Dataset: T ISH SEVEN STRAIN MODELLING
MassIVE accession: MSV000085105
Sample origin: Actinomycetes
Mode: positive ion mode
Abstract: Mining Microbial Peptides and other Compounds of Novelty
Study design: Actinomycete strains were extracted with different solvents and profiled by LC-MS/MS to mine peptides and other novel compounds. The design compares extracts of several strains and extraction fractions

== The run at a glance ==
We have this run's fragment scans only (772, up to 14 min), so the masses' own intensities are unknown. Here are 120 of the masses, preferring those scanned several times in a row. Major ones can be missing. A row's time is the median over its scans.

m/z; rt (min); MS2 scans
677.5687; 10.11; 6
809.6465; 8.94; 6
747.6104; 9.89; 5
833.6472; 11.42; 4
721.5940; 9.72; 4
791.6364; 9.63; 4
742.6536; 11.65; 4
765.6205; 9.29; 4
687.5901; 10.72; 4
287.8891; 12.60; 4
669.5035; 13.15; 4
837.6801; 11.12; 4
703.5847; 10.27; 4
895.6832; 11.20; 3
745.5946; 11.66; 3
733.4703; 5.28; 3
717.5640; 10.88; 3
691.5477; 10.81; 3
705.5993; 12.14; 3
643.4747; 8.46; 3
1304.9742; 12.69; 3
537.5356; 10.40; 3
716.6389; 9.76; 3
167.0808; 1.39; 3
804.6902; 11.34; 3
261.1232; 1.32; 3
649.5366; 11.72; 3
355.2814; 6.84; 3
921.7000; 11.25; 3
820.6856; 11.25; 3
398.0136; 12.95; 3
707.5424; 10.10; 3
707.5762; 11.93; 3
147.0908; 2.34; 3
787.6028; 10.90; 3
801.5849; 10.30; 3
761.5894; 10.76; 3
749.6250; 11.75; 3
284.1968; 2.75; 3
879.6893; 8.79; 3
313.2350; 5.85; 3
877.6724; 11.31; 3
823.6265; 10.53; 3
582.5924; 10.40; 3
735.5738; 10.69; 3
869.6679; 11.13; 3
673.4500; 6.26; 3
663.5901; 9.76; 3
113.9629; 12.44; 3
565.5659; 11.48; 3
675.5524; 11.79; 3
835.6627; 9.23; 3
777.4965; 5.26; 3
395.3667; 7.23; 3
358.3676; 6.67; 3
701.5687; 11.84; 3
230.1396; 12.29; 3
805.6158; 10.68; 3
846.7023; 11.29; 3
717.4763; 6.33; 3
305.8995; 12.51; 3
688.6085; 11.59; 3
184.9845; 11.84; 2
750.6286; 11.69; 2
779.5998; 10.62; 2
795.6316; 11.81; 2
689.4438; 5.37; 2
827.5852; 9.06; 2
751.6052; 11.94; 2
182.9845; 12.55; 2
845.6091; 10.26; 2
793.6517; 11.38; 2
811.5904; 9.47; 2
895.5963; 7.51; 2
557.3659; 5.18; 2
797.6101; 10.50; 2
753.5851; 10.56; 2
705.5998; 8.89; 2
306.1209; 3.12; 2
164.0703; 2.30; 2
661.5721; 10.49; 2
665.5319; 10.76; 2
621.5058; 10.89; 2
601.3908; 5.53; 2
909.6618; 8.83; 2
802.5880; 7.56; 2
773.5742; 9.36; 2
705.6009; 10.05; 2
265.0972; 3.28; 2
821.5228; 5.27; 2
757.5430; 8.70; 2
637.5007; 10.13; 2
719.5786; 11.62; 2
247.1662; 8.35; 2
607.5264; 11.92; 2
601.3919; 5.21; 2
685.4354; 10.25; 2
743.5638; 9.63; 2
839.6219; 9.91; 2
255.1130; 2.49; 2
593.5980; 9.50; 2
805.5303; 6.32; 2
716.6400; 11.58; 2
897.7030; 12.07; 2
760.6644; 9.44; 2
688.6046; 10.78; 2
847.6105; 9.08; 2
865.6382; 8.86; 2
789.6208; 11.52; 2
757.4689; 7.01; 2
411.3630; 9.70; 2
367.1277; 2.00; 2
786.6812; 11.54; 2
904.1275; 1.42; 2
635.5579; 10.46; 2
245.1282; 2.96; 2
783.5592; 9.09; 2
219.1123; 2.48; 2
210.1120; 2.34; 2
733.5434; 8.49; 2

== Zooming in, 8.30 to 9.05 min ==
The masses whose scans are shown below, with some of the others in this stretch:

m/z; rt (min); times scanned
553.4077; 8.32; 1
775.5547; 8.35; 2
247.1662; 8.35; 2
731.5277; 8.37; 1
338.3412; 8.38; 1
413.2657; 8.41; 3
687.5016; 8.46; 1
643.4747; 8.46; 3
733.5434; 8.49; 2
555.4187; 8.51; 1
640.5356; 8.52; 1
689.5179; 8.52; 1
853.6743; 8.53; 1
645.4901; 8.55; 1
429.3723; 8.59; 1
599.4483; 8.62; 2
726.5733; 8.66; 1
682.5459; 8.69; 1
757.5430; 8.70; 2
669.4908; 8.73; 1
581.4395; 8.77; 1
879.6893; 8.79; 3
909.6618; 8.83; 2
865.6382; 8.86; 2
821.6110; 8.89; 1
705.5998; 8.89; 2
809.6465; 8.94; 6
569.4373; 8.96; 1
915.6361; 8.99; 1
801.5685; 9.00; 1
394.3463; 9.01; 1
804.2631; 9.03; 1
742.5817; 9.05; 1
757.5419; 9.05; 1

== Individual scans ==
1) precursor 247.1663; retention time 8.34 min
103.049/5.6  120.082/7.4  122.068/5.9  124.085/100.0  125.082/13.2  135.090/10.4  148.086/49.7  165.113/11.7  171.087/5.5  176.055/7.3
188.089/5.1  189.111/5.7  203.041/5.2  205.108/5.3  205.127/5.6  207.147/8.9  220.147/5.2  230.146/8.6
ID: Possibly a dimer of the ion at 124.085. Fragments with one fitting formula: 103.049 C3H7N2O2+. Candidate ion formulas, none certain: C12H19N6+, score 0.11.

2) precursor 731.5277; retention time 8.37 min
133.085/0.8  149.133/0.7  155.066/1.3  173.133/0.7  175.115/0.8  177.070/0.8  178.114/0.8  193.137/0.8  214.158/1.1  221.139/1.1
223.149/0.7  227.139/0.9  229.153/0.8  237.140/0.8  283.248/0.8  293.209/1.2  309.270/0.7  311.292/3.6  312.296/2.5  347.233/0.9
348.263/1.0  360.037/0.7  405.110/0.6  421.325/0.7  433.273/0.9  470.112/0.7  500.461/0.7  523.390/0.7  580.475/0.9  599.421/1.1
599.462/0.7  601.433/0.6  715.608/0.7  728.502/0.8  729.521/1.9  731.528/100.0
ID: Fragments with one fitting formula: 173.133 C13H17+, 149.133 C11H17+.

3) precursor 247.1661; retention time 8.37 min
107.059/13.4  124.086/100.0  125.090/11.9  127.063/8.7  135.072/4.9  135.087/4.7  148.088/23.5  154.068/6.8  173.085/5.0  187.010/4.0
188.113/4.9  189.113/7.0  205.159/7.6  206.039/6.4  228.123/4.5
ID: Best ion formula, uncertain: C12H19N6+. A better scan would help confirm this. Estimated probability 0.88.
Assigned peaks: 189.113: C10H13N4+; 124.086: C6H10N3+; 107.059: C6H7N2+

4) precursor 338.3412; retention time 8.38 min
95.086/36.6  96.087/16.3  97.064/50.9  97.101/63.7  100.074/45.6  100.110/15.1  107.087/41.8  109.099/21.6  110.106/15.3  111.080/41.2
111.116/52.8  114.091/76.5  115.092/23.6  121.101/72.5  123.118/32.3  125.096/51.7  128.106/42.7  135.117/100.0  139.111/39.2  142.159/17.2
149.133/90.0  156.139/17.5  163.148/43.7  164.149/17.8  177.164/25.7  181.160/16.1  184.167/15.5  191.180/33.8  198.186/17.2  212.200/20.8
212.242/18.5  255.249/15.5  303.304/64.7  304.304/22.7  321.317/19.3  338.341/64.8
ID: Ion C22H44NO+, likely [M+H]+ of C22H43NO; structure open. Estimated probability 0.96. Class: Fatty Acyls.
Assigned peaks: 338.341: precursor; 321.317: C22H41O+; 303.304: C22H39+; 212.200: C13H26NO+; 198.186: C12H24NO+; 177.164: C13H21+; 163.148: C12H19+; 156.139: C9H18NO+; 149.133: C11H17+; 142.159: C9H20N+; 139.111: C9H15O+; 135.117: C10H15+; 128.106: C7H14NO+; 125.096: C8H13O+; 123.118: C9H15+; 121.101: C9H13+; 114.091: C6H12NO+; 111.116: C8H15+; 111.080: C7H11O+; 97.101: C7H13+; 97.064: C6H9O+; 95.086: C7H11+

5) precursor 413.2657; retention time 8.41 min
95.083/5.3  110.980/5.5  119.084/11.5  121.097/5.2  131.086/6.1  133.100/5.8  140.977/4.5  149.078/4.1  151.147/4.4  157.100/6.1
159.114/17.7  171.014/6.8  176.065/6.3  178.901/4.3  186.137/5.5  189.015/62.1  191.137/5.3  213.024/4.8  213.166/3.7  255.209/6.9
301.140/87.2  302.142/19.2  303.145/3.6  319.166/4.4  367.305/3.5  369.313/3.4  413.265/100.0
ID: Tentatively Dioctyl Phthalate, CCCCCCCCOC(=O)c1ccccc1C(=O)OCCCCCCCC or a related isomer (C24H38O4, [M+Na]+). Estimated probability 0.57. Class: Benzene and substituted derivatives.
Assigned peaks: 413.265: precursor; 301.140: C16H22NaO4+; 189.015: C8H6NaO4+; 157.100: C12H13+; 151.147: C11H19+; 131.086: C10H11+

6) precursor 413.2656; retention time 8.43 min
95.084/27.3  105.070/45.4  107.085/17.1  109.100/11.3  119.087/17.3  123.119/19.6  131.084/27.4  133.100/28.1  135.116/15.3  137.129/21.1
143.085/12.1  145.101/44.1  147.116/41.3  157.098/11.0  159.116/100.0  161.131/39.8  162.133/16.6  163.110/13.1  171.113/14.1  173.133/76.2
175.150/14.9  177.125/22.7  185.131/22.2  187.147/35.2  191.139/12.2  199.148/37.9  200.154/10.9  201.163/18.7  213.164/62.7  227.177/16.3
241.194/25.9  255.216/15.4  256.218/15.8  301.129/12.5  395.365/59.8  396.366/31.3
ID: Ion C24H38NaO4+, likely [M+Na]+ of C24H38O4; structure open. Estimated probability 0.92.
Assigned peaks: 241.194: C18H25+; 213.164: C16H21+; 201.163: C15H21+; 199.148: C15H19+; 191.139: C11H20NaO+; 187.147: C14H19+; 185.131: C14H17+; 177.125: C10H18NaO+; 173.133: C13H17+; 163.110: C9H16NaO+; 161.131: C12H17+; 159.116: C12H15+; 147.116: C11H15+; 145.101: C11H13+; 143.085: C11H11+; 135.116: C10H15+; 133.100: C10H13+; 109.100: C8H13+; 107.085: C8H11+; 105.070: C8H9+; 95.084: C7H11+

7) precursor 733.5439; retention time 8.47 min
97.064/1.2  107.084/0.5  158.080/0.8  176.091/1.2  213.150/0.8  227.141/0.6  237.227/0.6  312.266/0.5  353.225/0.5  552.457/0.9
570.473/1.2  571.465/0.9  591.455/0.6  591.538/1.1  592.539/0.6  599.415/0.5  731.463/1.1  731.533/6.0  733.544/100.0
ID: Best ion formula, uncertain: C38H78NaO11+. Another ion of the same compound would help confirm this.

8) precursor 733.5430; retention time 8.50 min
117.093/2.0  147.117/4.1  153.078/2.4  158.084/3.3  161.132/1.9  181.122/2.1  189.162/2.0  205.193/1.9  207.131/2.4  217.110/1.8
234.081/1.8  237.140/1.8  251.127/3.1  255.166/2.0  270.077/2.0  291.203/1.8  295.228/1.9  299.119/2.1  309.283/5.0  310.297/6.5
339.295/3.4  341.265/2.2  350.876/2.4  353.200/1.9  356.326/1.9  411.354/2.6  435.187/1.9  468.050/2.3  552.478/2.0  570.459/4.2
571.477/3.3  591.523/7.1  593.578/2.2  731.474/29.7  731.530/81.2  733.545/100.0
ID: Best ion formula, uncertain: C38H78NaO11+. Another ion of the same compound would help confirm this.

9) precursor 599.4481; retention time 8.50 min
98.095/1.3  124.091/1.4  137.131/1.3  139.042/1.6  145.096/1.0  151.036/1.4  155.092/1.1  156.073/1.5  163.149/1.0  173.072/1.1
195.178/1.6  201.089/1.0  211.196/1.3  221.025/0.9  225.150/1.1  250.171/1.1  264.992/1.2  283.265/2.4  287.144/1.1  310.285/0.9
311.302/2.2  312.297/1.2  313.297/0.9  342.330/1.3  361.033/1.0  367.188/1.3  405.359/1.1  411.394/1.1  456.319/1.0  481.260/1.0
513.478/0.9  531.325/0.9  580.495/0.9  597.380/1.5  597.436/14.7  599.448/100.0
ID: Fragments with one fitting formula: 163.149 C12H19+, 145.096 C6H13N2O2+.

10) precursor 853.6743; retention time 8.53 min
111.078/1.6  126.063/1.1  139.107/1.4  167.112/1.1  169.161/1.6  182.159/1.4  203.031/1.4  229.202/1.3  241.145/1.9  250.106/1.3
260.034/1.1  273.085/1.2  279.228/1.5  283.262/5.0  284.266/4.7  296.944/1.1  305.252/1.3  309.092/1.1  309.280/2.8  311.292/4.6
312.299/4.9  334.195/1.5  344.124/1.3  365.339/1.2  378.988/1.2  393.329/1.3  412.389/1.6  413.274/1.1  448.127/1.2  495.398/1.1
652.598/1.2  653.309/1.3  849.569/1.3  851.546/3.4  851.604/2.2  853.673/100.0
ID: Best ion formula, uncertain: C48H94NaO10+. Another ion of the same compound would help confirm this.

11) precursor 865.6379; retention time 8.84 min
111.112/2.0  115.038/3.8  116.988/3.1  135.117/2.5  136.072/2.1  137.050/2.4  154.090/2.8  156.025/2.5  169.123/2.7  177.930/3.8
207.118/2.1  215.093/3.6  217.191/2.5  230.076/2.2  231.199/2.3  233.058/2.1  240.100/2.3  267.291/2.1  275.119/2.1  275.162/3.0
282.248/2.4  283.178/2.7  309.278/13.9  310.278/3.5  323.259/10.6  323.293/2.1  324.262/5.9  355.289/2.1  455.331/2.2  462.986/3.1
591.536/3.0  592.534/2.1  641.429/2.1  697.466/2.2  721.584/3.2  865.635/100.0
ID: Fragments with one fitting formula: 135.117 C10H15+, 115.038 C5H7O3+.

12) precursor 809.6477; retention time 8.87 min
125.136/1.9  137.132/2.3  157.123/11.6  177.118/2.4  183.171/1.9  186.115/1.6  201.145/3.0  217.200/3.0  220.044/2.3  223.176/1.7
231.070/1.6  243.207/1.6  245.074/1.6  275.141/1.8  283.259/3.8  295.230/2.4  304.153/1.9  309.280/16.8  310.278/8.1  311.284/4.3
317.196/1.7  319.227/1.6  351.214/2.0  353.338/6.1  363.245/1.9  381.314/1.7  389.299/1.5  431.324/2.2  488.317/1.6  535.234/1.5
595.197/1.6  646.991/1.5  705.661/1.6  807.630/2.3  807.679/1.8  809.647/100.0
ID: Best ion formula, uncertain: C46H90NaO9+. Another ion of the same compound would help confirm this. Estimated probability 0.62.
Assigned peaks: 809.647: precursor; 389.299: C23H42NaO3+; 353.338: C23H45O2+; 319.227: C20H31O3+; 317.196: C16H29O6+; 309.280: C20H37O2+; 231.070: C6H15O9+; 157.123: C9H17O2+; 137.132: C10H17+

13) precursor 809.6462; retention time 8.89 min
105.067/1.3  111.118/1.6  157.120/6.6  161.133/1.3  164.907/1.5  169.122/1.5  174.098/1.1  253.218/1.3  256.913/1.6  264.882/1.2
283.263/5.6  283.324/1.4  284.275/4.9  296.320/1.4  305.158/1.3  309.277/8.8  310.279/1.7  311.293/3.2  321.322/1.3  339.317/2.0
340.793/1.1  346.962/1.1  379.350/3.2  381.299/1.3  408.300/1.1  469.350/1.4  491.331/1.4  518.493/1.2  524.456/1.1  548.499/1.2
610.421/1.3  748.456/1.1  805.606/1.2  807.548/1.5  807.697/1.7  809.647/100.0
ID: Best ion formula, uncertain: C46H90NaO9+. Another ion of the same compound would help confirm this.

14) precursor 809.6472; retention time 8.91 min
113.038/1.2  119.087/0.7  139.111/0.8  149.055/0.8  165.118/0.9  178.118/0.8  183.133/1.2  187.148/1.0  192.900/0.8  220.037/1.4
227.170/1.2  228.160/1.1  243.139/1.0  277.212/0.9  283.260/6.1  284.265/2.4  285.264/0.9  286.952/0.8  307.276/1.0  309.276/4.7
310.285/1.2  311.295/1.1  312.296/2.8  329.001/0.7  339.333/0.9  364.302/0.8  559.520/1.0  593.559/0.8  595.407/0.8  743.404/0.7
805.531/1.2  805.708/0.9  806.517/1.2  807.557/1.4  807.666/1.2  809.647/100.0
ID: Best ion formula, uncertain: C46H90NaO9+. Another ion of the same compound would help confirm this.

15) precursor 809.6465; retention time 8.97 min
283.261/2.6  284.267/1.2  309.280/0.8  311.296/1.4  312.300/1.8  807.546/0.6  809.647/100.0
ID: Tentatively CCCCCCCCCCCCCCCCCC(=O)OCCOCCOCCOCCOCCOCCOC(=O)CCCCCCCCCCCCCCC or a related isomer (C46H90O9, [M+Na]+). Another ion of the same compound would help confirm this. Estimated probability 0.68.
Assigned peaks: 809.647: precursor; 309.280: C20H37O2+; 283.261: C18H35O2+

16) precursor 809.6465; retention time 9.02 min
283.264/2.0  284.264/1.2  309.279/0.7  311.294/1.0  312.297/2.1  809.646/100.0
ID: Best ion formula, uncertain: C46H90NaO9+. Another ion of the same compound would help confirm this. Estimated probability 0.77.
Assigned peaks: 809.646: precursor; 311.294: C20H39O2+; 309.279: C20H37O2+; 283.264: C18H35O2+

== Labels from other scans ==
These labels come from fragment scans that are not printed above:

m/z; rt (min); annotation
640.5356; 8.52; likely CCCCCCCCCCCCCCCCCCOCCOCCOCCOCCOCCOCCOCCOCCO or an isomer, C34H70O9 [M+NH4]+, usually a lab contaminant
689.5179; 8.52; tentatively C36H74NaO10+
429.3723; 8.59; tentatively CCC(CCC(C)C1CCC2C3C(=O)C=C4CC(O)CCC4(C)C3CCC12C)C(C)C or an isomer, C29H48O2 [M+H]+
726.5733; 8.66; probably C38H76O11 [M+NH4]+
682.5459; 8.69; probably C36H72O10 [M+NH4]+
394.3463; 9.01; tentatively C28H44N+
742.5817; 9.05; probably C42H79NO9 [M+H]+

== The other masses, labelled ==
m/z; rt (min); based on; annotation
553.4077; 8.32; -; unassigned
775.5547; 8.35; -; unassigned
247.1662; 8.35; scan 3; tentatively C12H19N6+
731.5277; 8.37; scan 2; unassigned
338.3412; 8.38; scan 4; probably C22H43NO [M+H]+
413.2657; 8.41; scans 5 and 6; tentatively Dioctyl Phthalate or an isomer, C24H38O4 [M+Na]+, usually a lab contaminant
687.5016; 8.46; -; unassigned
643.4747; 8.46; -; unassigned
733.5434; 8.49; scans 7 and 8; tentatively C38H78NaO11+
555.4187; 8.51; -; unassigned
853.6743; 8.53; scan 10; tentatively C48H94NaO10+
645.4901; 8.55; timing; probably [M+Na]+ of the molecule that gives 640.5356 (likely CCCCCCCCCCCCCCCCCCOCCOCCOCCOCCOCCOCCOCCOCCO or an isomer), usually a lab contaminant
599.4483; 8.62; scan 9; unassigned
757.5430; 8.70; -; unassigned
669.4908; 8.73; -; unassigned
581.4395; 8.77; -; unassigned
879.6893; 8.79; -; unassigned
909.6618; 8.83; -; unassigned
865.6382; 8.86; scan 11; unassigned
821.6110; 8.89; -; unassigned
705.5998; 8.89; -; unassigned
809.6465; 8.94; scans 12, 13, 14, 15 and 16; tentatively CCCCCCCCCCCCCCCCCC(=O)OCCOCCOCCOCCOCCOCCOC(=O)CCCCCCCCCCCCCCC or an isomer, C46H90O9 [M+Na]+, usually a lab contaminant
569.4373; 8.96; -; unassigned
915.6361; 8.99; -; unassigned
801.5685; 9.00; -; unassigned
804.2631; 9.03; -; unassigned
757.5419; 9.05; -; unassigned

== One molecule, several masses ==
- At 8.52 min, 2 masses probably come from one molecule, likely CCCCCCCCCCCCCCCCCCOCCOCCOCCOCCOCCOCCOCCOCCO or an isomer (C34H70O9), usually a lab contaminant: 640.5356 [M+NH4]+ and 645.4901 [M+Na]+.